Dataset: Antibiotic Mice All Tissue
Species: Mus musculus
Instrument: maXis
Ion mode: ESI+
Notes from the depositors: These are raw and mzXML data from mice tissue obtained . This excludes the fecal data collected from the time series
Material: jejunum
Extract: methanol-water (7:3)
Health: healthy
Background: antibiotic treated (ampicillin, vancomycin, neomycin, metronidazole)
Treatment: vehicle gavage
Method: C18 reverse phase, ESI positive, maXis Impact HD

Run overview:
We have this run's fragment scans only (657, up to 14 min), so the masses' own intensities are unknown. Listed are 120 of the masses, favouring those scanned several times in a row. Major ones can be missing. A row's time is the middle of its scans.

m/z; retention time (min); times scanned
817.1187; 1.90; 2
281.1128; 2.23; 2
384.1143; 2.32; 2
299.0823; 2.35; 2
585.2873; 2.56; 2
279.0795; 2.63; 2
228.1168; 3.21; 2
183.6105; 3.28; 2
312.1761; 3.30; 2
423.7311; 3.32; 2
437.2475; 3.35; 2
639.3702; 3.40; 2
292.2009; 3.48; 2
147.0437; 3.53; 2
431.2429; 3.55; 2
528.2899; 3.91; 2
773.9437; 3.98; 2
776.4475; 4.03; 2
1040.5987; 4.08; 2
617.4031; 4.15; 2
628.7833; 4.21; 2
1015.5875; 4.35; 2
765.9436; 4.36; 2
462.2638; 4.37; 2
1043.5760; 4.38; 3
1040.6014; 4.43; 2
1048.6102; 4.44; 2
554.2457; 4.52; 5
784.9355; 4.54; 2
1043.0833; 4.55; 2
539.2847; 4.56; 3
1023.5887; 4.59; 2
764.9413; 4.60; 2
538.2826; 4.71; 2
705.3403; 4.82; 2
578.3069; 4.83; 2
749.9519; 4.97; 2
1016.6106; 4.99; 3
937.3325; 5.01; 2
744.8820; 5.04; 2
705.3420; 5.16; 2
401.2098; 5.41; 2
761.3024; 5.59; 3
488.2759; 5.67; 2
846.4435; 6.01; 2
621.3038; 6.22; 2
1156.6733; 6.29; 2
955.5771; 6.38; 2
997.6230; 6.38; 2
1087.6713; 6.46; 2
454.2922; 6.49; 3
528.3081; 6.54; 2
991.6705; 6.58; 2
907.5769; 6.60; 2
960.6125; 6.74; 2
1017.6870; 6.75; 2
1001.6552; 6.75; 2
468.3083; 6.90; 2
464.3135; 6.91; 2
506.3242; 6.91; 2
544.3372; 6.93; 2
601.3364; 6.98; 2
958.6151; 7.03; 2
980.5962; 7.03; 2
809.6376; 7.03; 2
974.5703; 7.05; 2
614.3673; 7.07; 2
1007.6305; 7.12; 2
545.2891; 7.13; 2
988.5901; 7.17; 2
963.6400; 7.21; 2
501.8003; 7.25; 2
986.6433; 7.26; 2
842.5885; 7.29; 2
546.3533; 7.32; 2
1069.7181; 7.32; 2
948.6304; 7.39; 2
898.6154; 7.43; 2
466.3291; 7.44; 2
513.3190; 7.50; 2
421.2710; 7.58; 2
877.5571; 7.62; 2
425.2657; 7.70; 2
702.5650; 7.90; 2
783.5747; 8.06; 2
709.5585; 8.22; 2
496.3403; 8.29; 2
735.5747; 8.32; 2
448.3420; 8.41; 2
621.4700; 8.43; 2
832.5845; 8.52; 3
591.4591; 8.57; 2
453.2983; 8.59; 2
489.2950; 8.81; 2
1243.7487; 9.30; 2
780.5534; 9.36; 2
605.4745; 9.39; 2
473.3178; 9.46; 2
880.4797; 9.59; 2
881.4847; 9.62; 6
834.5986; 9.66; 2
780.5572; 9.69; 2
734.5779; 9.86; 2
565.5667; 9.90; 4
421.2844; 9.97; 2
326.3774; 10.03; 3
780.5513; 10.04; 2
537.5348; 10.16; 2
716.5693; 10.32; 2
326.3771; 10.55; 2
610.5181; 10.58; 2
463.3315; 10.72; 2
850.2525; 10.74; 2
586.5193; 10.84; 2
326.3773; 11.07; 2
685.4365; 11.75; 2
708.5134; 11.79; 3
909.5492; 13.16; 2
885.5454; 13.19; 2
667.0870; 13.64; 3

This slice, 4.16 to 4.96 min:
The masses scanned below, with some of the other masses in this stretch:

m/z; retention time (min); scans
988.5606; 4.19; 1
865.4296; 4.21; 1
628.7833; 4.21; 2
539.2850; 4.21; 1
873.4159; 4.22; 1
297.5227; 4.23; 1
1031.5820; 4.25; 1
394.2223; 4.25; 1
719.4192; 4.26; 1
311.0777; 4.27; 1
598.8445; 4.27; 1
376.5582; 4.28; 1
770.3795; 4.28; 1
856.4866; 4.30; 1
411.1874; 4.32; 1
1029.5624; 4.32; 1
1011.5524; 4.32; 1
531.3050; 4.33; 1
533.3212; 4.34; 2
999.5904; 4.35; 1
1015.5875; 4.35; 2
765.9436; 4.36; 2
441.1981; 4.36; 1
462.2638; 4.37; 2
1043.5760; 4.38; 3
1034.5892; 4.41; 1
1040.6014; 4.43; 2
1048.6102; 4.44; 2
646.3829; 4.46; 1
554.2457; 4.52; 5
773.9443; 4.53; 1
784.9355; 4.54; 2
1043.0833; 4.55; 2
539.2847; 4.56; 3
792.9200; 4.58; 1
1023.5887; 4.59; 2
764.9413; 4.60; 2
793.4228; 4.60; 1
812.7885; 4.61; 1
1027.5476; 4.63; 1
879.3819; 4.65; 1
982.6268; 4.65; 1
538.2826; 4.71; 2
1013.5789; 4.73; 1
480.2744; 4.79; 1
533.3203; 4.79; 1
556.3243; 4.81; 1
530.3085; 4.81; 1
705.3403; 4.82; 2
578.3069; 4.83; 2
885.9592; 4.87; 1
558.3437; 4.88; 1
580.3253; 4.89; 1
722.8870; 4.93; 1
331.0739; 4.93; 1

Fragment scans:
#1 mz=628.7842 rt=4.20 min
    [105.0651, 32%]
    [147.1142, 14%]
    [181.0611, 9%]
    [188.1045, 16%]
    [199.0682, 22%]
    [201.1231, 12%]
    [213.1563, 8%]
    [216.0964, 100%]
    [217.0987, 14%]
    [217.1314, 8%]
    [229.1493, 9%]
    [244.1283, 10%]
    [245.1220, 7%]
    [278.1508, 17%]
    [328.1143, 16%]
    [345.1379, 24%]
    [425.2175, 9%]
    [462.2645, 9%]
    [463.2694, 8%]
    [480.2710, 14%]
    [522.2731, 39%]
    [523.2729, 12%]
Low-mass fragments fit 105.0651 C3H9N2O2+.

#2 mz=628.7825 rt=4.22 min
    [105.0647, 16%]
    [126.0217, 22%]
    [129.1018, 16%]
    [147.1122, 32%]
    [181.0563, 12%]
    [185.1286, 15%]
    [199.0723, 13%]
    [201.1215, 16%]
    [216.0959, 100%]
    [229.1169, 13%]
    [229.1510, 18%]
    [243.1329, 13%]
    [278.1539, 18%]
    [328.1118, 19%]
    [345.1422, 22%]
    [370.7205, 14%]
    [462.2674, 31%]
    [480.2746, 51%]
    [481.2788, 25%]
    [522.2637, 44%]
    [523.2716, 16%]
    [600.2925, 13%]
Low-mass fragments fit 147.1122 C6H15N2O2+, 105.0647 C3H9N2O2+.

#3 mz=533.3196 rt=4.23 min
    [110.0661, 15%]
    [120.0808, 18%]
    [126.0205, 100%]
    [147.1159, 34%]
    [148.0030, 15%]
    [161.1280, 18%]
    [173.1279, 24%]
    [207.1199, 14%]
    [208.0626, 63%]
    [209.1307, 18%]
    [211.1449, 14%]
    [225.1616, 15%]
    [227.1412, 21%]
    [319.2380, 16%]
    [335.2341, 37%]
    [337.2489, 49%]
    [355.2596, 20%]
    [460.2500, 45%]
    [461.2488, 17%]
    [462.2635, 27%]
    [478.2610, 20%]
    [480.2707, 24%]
Best ion formula, uncertain: C29H45N2O7+. This scan alone may not settle the call. Estimated probability 0.67.
Peak assignments:
  120.0808: C8H10N+
  147.1159: C11H15+
  161.1280: C7H17N2O2+
  173.1279: C8H17N2O2+
  208.0626: C13H8N2O+•
  209.1307: C16H17+
  211.1449: C11H19N2O2+
  227.1412: C16H19O+
  319.2380: C19H31N2O2+
  337.2489: C19H33N2O3+
  355.2596: C19H35N2O4+
  462.2635: C29H36NO4+
  480.2707: C29H38NO5+ (loss of 2 H2O + NH3)

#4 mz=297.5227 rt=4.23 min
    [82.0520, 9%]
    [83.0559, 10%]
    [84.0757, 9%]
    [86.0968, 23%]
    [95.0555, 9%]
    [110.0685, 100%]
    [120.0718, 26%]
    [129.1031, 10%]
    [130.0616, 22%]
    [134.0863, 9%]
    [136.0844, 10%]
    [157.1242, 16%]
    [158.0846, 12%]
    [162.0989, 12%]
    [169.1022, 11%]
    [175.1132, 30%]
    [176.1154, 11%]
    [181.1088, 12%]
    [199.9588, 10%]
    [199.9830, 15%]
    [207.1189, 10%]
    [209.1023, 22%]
Low-mass fragments fit 86.0968 C5H12N+. Commonly read as 86.0968 (leucine or isoleucine immonium), though other structures fit.

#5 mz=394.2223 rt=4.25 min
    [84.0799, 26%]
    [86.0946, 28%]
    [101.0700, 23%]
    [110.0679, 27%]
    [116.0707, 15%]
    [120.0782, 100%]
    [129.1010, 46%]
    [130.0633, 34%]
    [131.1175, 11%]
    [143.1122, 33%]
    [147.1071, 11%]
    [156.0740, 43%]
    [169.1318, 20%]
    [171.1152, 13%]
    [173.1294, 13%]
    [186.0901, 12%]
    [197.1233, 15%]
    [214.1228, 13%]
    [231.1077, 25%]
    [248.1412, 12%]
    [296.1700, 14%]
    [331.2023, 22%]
Best ion formula, uncertain: C21H32NO6+. Some main peaks are unassigned, so the spectrum may be mixed.

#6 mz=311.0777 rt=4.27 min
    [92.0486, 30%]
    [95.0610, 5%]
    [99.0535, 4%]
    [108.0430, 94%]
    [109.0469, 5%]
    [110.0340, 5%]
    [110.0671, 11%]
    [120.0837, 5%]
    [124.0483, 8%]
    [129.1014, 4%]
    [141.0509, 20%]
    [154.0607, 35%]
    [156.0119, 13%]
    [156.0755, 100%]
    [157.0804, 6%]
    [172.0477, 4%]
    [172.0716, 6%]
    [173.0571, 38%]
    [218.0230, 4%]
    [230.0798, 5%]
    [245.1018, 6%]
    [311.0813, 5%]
[M+H]+ of C12H14N4O4S, probably Sulfadimethoxine, COc1cc(NS(=O)(=O)c2ccc(N)cc2)nc(OC)n1. Estimated probability 0.72. Likely class: Benzene and substituted derivatives.
Peak assignments:
  92.0486: C6H6N+ from *c1ccc(N)cc1
  95.0610: C5H7N2+
  108.0430: C4H4N4+•
  110.0340: C4H4N3O+
  154.0607: C6H8N3O2+ from *Nc1cc(OC)nc(OC)n1
  156.0119: C6H6NO2S+ from *S(=O)(=O)c1ccc(N)cc1
  156.0755: C6H10N3O2+ from *Nc1cc(OC)nc(OC)n1
  172.0716: C6H10N3O3+
  173.0571: C9H7N3O+•
  218.0230: C6H8N3O4S+ from *S(=O)(=O)Nc1cc(OC)nc(OC)n1
  245.1018: C12H13N4O2+ (loss of H2O2S)
  311.0813: C12H15N4O4S+ (precursor)
Structure candidates for C12H14N4O4S [M+H]+, most likely first:
  Sulfadimethoxine, COc1cc(NS(=O)(=O)c2ccc(N)cc2)nc(OC)n1 (0.72)
  sulphamoprine, COc1cc(OC)nc(NS(=O)(=O)c2ccc(N)cc2)n1 (0.09)
  Sulfadoxine, COc1ncnc(NS(=O)(=O)c2ccc(N)cc2)c1OC (0.05)
  something else (0.14)

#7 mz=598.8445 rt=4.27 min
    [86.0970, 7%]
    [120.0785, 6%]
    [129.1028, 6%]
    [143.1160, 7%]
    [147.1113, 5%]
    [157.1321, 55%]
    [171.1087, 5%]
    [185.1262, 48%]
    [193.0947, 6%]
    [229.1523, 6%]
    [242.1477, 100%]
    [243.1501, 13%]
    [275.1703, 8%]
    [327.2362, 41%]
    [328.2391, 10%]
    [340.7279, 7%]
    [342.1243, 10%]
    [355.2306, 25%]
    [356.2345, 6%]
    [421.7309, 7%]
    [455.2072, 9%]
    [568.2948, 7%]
Low-mass fragments fit 129.1028 C6H13N2O+, 86.0970 C5H12N+.

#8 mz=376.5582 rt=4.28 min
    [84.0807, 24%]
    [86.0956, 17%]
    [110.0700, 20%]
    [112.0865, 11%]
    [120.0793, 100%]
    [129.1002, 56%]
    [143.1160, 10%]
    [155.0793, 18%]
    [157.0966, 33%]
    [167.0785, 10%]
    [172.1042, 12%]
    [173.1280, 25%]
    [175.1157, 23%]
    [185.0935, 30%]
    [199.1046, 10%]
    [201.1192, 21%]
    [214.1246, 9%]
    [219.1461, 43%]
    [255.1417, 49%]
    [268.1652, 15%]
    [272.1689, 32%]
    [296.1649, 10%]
Low-mass fragments fit 86.0956 C5H12N+, 84.0807 C5H10N+. Commonly read as 86.0956 (leucine or isoleucine immonium), 84.0807 (lysine or pipecolate immonium), though other structures fit.

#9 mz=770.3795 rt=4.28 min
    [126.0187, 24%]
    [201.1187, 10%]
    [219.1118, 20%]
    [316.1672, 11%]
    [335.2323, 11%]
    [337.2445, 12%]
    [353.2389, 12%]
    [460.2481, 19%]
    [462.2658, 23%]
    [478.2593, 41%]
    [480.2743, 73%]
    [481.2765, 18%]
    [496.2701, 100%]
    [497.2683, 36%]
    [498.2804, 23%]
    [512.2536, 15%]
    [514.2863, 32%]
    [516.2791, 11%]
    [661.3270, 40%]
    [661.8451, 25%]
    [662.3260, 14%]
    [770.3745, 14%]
Low-mass fragments fit 126.0187 C5H4NO3+.

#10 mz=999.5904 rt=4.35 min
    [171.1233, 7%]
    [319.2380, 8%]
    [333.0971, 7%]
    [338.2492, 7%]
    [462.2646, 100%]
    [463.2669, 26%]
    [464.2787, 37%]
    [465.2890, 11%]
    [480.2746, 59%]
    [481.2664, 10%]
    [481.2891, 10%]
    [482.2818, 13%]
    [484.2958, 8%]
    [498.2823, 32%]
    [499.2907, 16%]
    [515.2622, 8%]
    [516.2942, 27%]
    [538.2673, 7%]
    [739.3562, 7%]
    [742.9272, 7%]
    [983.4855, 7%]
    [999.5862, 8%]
Best ion formula, uncertain: C52H80N8NaO10+. This ion alone may not settle the call. Estimated probability 0.66.
Peak assignments:
  171.1233: C7H15N4O+
  999.5862: C52H80N8NaO10+ (precursor)

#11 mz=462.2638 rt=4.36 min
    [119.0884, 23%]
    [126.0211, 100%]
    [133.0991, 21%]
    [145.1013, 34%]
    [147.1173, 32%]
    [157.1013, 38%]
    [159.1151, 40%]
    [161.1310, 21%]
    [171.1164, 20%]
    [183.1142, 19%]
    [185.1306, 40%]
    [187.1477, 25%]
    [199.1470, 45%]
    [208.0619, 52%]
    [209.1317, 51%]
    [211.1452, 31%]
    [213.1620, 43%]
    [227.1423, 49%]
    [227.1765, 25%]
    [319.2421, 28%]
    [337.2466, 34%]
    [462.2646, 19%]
Best ion formula, uncertain: C26H40NO4S+. Estimated probability 0.64.
Peak assignments:
  119.0884: C6H15S+
  126.0211: C2H8NO3S+
  145.1013: C11H13+
  147.1173: C11H15+
  157.1013: C12H13+
  161.1310: C12H17+
  171.1164: C13H15+
  187.1477: C14H19+
  199.1470: C15H19+
  208.0619: C7H14NO4S+
  209.1317: C16H17+
  213.1620: C16H21+
  227.1423: C16H19O+
  319.2421: C24H31+
  462.2646: C26H40NO4S+ (precursor)

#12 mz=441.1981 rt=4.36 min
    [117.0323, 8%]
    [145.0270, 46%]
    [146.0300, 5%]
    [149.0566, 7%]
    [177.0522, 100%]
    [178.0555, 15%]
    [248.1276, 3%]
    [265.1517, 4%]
Best ion formula, uncertain: C24H29N2O6+. This scan alone may not settle the call.

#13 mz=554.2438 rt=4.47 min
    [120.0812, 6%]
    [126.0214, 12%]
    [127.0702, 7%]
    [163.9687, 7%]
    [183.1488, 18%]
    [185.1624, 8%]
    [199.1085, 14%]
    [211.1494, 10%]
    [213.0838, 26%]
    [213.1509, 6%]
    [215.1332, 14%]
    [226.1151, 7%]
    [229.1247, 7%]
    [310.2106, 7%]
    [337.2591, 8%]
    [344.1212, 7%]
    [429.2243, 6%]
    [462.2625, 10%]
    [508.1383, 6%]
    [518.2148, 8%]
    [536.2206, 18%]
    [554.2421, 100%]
Low-mass fragments fit 120.0812 C8H10N+. Commonly read as 120.0812 (phenylalanine immonium), though other structures fit.

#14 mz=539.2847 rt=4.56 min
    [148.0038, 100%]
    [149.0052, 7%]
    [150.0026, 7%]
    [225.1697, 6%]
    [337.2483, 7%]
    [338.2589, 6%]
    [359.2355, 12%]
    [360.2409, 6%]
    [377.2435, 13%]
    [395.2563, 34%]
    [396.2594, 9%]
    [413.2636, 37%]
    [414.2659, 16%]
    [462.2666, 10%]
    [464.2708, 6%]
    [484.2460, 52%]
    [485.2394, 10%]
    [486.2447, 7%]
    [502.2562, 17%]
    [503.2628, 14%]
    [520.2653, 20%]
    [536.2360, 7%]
Likely Taurocholic acid, CC(CCC(=O)NCCS(=O)(=O)O)C1CCC2C3C(O)CC4CC(O)CCC4(C)C3CC(O)C12C or a close isomer (C26H45NO7S, [M+Na]+). Estimated probability 0.83. Likely class: Steroids and steroid derivatives. What was isolated is the M+1 isotope of that ion.

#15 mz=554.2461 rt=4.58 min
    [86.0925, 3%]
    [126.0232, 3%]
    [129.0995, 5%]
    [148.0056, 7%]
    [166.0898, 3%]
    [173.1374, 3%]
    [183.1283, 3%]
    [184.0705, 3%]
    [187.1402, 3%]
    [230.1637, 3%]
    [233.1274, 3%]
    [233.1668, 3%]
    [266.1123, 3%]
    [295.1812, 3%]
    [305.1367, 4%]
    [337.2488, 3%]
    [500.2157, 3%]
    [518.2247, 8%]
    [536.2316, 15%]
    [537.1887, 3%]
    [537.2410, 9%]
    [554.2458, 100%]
Losses from the precursor: 2 H2O to 518.2247, 3 H2O to 500.2157. Tentative formulas, best first: C30H34F2N3O5+ 0.17.

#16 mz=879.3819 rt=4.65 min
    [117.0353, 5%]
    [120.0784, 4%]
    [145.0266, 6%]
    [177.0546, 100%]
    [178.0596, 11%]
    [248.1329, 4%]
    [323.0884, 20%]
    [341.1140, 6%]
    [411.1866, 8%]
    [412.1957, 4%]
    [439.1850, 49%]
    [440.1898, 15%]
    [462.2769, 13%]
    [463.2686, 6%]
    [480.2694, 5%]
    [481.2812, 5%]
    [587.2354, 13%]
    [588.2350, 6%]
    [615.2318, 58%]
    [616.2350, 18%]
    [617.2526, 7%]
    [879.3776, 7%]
C48H55N4O12+; most likely C48H54N4O12 as [M+H]+. No structure assigned. Estimated probability 0.71.
Peak assignments:
  177.0546: C10H9O3+
  341.1140: C18H17N2O5+
  412.1957: C20H30NO8+
  439.1850: C24H27N2O6+
  617.2526: C39H37O7+
  879.3776: C48H55N4O12+ (precursor)

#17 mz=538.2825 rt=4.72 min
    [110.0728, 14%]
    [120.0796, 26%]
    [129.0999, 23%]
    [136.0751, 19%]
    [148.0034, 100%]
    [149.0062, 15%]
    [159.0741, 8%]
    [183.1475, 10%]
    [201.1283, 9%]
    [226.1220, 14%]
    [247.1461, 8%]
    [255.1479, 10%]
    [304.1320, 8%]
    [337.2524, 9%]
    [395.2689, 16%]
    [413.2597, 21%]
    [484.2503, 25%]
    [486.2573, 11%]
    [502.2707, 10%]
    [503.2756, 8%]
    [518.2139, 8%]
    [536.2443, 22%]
C26H45NNaO7S+; most likely C26H45NO7S as [M+Na]+. No structure assigned. Estimated probability 0.73. Likely class: Steroids and steroid derivatives. This scan alone may not settle the call.
Peak assignments:
  120.0796: C8H10N+
  136.0751: C8H10NO+
  304.1320: C15H23NNaO2S+
  413.2597: C22H39NO4S+•

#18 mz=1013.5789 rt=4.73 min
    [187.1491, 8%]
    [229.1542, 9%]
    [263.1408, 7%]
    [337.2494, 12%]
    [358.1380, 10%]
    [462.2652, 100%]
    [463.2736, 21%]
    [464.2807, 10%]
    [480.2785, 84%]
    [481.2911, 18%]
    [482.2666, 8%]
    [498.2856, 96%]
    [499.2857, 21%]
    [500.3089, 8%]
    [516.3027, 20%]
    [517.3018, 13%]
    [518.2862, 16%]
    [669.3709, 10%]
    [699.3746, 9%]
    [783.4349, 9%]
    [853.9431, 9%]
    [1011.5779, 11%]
Best ion formula, uncertain: C52H89N2O13S2+. This ion alone may not settle the call. Estimated probability 0.61.
Peak assignments:
  229.1542: C11H21N2O3+
  482.2666: C32H36NO3+

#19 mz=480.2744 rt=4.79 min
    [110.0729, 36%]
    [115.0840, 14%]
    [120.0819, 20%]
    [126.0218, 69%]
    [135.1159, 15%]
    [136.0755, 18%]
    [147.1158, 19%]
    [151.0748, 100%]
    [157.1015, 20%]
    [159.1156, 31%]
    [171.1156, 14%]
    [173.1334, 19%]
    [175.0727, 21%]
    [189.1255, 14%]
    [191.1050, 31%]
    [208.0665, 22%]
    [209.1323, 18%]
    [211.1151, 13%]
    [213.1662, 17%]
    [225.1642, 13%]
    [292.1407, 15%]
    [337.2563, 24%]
Low-mass fragments fit 159.1156 C12H15+, 157.1015 C12H13+, 147.1158 C11H15+, 135.1159 C10H15+.

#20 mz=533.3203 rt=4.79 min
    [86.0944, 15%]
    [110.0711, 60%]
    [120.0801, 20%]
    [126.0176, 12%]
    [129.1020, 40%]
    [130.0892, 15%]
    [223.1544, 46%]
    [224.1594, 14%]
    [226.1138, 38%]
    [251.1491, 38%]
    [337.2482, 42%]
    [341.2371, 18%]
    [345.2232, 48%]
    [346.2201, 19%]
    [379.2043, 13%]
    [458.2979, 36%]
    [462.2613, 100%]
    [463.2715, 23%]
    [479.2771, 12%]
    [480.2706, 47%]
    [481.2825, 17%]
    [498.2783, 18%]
Best ion formula, uncertain: C29H45N2O7+. This scan alone may not settle the call. Estimated probability 0.67.
Peak assignments:
  120.0801: C8H10N+
  126.0176: C5H4NO3+
  129.1020: C6H13N2O+
  223.1544: C10H23O5+
  251.1491: C11H23O6+
  337.2482: C19H33N2O3+
  346.2201: C17H32NO6+
  458.2979: C23H42N2O7+•
  462.2613: C29H36NO4+
  463.2715: C29H37NO4+•
  479.2771: C25H39N2O7+ (loss of C4H6)
  480.2706: C29H38NO5+ (loss of 2 H2O + NH3)
  481.2825: C29H39NO5+•

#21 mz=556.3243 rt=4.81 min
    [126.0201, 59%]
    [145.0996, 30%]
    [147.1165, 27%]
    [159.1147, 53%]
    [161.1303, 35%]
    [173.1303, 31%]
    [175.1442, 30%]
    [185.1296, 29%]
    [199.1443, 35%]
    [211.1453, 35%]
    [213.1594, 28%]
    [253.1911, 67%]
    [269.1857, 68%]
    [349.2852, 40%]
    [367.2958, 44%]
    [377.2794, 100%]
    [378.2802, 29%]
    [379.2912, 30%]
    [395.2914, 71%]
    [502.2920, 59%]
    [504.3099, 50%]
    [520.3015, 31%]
Losses from the precursor: 2 H2O to 520.3015, 3 H2O to 502.2920. Low-mass fragments fit 147.1165 C11H15+. Tentative formulas, best first: C30H47NNaO7+ 0.09.

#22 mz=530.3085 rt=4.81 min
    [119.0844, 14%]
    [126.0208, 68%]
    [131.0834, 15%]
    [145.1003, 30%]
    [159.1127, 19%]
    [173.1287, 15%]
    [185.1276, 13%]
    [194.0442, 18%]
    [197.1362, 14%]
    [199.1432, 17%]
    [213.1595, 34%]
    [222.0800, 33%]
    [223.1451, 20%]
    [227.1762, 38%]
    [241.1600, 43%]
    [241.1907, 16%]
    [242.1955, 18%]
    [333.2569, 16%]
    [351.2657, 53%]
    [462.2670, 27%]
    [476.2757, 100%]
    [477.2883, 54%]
Losses from the precursor: 3 H2O to 476.2757. Low-mass fragments fit 145.1003 C11H13+.

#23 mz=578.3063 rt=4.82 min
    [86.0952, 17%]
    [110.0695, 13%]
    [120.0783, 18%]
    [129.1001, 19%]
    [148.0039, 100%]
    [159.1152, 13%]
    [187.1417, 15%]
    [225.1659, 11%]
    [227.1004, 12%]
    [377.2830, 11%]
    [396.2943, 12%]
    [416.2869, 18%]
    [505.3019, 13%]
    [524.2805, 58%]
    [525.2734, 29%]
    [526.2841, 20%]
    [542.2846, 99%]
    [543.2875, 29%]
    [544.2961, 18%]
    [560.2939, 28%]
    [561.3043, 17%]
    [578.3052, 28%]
Losses from the precursor: H2O to 560.2939, 2 H2O to 542.2846. Low-mass fragments fit 86.0952 C5H12N+. Commonly read as 86.0952 (leucine or isoleucine immonium), though other structures fit.

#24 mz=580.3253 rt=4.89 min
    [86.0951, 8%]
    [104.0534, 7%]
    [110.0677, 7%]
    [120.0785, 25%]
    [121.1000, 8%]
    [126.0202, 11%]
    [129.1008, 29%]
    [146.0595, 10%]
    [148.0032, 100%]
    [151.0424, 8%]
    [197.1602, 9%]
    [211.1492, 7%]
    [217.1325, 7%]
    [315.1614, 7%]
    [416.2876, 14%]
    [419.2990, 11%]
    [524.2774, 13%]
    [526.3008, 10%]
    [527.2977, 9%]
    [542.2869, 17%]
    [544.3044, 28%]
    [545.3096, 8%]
Best ion formula, uncertain: C29H51NNaO7S+. This scan alone may not settle the call. Estimated probability 0.84.
Peak assignments:
  104.0534: C4H10NS+
  120.0785: C6H11NNa+
  121.1000: C9H13+
  146.0595: C9H8NO+
  151.0424: C5H11O3S+
  211.1492: C11H24NaS+
  315.1614: C16H27O4S+
  416.2876: C24H41NaO4+•
  527.2977: C26H48NaO7S+ (loss of C3H3N)

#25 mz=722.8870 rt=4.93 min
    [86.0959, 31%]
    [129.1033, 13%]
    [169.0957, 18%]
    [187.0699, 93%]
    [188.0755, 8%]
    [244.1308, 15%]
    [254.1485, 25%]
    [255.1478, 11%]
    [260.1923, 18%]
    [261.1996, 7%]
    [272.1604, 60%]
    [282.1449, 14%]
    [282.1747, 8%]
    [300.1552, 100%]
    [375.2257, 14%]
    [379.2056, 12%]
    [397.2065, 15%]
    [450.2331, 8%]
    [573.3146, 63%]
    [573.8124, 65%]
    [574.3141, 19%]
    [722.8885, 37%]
Low-mass fragments fit 86.0959 C5H12N+. Commonly read as 86.0959 (leucine or isoleucine immonium), though other structures fit.

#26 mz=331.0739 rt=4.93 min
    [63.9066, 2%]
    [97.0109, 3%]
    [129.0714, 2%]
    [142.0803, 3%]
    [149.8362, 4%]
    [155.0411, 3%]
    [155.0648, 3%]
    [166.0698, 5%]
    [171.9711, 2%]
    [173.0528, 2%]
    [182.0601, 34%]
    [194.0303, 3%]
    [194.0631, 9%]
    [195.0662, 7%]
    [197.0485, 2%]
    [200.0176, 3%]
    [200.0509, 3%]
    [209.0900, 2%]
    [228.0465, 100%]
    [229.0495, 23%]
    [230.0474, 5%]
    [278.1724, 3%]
Best ion formula, uncertain: C16H15N2O4S+. Estimated probability 0.64.
Peak assignments:
  182.0601: C12H8NO+
  194.0631: C10H12NOS+
  228.0465: C13H10NOS+

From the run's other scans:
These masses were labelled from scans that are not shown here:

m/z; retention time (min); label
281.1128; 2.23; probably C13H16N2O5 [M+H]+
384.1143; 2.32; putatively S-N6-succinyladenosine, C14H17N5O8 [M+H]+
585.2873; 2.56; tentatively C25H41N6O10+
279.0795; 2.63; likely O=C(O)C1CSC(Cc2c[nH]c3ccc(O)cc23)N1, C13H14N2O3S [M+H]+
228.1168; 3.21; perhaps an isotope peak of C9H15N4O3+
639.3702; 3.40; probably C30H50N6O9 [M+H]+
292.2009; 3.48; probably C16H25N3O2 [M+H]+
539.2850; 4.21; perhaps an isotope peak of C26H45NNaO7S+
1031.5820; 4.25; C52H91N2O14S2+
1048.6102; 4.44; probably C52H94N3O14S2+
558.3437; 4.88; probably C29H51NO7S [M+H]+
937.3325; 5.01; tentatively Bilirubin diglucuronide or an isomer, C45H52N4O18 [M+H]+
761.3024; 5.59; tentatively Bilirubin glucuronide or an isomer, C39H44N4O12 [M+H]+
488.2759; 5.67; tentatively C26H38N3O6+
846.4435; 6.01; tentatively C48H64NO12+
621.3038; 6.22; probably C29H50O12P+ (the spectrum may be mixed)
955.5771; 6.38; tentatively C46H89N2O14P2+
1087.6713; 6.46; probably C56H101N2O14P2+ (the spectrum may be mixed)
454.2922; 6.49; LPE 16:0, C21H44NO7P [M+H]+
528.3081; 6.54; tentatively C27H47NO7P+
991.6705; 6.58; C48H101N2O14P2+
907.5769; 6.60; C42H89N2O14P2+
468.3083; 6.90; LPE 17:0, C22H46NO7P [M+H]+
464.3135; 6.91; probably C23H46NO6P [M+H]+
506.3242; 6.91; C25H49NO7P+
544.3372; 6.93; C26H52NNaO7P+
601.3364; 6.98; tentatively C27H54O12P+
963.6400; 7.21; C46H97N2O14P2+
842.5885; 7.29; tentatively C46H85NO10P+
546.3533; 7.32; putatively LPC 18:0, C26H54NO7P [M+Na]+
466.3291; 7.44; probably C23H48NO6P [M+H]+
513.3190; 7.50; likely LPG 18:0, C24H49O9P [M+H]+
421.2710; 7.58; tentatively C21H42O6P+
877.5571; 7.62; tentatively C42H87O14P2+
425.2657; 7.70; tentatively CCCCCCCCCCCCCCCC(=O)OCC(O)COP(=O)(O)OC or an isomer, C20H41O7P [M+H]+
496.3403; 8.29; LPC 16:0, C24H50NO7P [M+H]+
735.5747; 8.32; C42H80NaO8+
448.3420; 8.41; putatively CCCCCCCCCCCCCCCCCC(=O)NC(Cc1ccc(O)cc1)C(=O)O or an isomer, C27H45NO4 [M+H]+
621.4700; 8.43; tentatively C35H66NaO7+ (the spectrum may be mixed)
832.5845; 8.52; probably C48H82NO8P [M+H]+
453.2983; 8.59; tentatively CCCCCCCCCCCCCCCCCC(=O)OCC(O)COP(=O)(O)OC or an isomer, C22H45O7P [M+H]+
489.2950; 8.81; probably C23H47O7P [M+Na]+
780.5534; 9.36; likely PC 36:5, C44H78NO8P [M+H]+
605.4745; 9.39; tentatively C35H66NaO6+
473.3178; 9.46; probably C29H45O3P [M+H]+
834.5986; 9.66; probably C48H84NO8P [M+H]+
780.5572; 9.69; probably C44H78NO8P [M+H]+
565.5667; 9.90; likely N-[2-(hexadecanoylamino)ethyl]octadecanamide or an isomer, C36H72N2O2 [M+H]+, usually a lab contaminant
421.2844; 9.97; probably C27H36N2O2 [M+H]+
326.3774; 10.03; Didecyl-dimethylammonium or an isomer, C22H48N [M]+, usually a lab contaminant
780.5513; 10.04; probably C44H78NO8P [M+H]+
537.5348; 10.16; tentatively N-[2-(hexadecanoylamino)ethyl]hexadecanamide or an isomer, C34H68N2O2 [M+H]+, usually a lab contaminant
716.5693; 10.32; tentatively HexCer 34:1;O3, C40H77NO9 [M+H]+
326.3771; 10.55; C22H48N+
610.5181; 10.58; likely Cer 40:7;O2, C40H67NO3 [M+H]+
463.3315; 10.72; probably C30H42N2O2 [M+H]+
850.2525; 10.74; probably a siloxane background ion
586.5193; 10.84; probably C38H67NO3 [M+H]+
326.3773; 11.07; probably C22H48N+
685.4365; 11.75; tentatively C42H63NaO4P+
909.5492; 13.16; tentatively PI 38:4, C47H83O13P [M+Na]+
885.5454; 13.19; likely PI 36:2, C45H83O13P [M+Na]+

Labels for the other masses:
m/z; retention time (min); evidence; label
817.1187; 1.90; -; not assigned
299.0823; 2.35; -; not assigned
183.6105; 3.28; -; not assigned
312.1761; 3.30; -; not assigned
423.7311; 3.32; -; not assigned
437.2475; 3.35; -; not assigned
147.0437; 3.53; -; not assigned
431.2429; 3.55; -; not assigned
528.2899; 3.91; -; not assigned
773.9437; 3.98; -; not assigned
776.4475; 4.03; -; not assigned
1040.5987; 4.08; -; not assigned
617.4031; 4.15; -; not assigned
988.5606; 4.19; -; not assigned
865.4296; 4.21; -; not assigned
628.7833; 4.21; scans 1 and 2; not assigned
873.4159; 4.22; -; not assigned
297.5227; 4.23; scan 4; not assigned
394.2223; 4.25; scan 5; tentatively C21H32NO6+ (the spectrum may be mixed)
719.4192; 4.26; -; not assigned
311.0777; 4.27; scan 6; likely Sulfadimethoxine, C12H14N4O4S [M+H]+, often an added standard
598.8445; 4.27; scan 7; not assigned
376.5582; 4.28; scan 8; not assigned
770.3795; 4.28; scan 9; not assigned
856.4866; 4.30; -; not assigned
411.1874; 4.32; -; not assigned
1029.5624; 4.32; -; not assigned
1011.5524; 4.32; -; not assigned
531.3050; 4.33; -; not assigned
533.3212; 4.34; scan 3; tentatively C29H45N2O7+
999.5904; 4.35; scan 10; tentatively C52H80N8NaO10+
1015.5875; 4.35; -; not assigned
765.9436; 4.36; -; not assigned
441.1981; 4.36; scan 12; tentatively C24H29N2O6+
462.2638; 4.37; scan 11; tentatively C26H40NO4S+
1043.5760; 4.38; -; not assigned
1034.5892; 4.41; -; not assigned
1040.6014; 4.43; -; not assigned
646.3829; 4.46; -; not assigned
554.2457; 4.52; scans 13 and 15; not assigned
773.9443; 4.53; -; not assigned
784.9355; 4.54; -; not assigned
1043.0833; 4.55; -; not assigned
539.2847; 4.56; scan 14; perhaps an isotope peak of C26H45NNaO7S+
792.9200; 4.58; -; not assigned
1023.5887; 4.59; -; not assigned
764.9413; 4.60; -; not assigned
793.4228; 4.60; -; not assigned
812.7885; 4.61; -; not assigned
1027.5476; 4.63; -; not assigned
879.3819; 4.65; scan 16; probably C48H54N4O12 [M+H]+
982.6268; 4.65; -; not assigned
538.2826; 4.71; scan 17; probably C26H45NO7S [M+Na]+
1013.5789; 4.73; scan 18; tentatively C52H89N2O13S2+
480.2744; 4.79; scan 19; not assigned
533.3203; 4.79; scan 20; tentatively C29H45N2O7+
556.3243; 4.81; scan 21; not assigned
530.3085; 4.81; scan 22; not assigned
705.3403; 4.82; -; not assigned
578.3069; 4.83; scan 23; not assigned
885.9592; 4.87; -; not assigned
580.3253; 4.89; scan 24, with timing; probably [M+Na]+ of the molecule that gives 558.3437 (C29H51NO7S)
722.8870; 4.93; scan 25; not assigned
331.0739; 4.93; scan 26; tentatively C16H15N2O4S+
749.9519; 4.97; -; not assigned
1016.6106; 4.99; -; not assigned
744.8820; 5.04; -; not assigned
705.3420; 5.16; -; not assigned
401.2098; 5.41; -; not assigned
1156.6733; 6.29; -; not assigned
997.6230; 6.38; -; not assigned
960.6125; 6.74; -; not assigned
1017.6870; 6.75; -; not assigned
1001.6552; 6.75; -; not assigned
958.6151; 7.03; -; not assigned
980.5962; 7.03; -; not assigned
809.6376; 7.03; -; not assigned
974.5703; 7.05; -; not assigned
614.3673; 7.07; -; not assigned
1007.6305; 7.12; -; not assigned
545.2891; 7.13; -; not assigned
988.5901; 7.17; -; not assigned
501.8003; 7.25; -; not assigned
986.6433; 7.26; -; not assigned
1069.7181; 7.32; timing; probably [2M+Na]+ of the molecule that gives 546.3533 (putatively LPC 18:0)
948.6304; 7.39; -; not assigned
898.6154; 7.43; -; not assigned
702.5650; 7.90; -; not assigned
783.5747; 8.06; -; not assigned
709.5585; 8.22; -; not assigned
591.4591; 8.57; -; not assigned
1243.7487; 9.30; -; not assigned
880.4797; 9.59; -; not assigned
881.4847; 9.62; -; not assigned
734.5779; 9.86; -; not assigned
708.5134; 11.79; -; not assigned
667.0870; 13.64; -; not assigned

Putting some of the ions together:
- At 4.88 min, 2 masses probably come from one molecule, C29H51NO7S: 558.3437 [M+H]+ and 580.3253 [M+Na]+.
- At 7.32 min, 2 masses probably come from one molecule, putatively LPC 18:0 (C26H54NO7P): 546.3533 [M+Na]+ and 1069.7181 [2M+Na]+.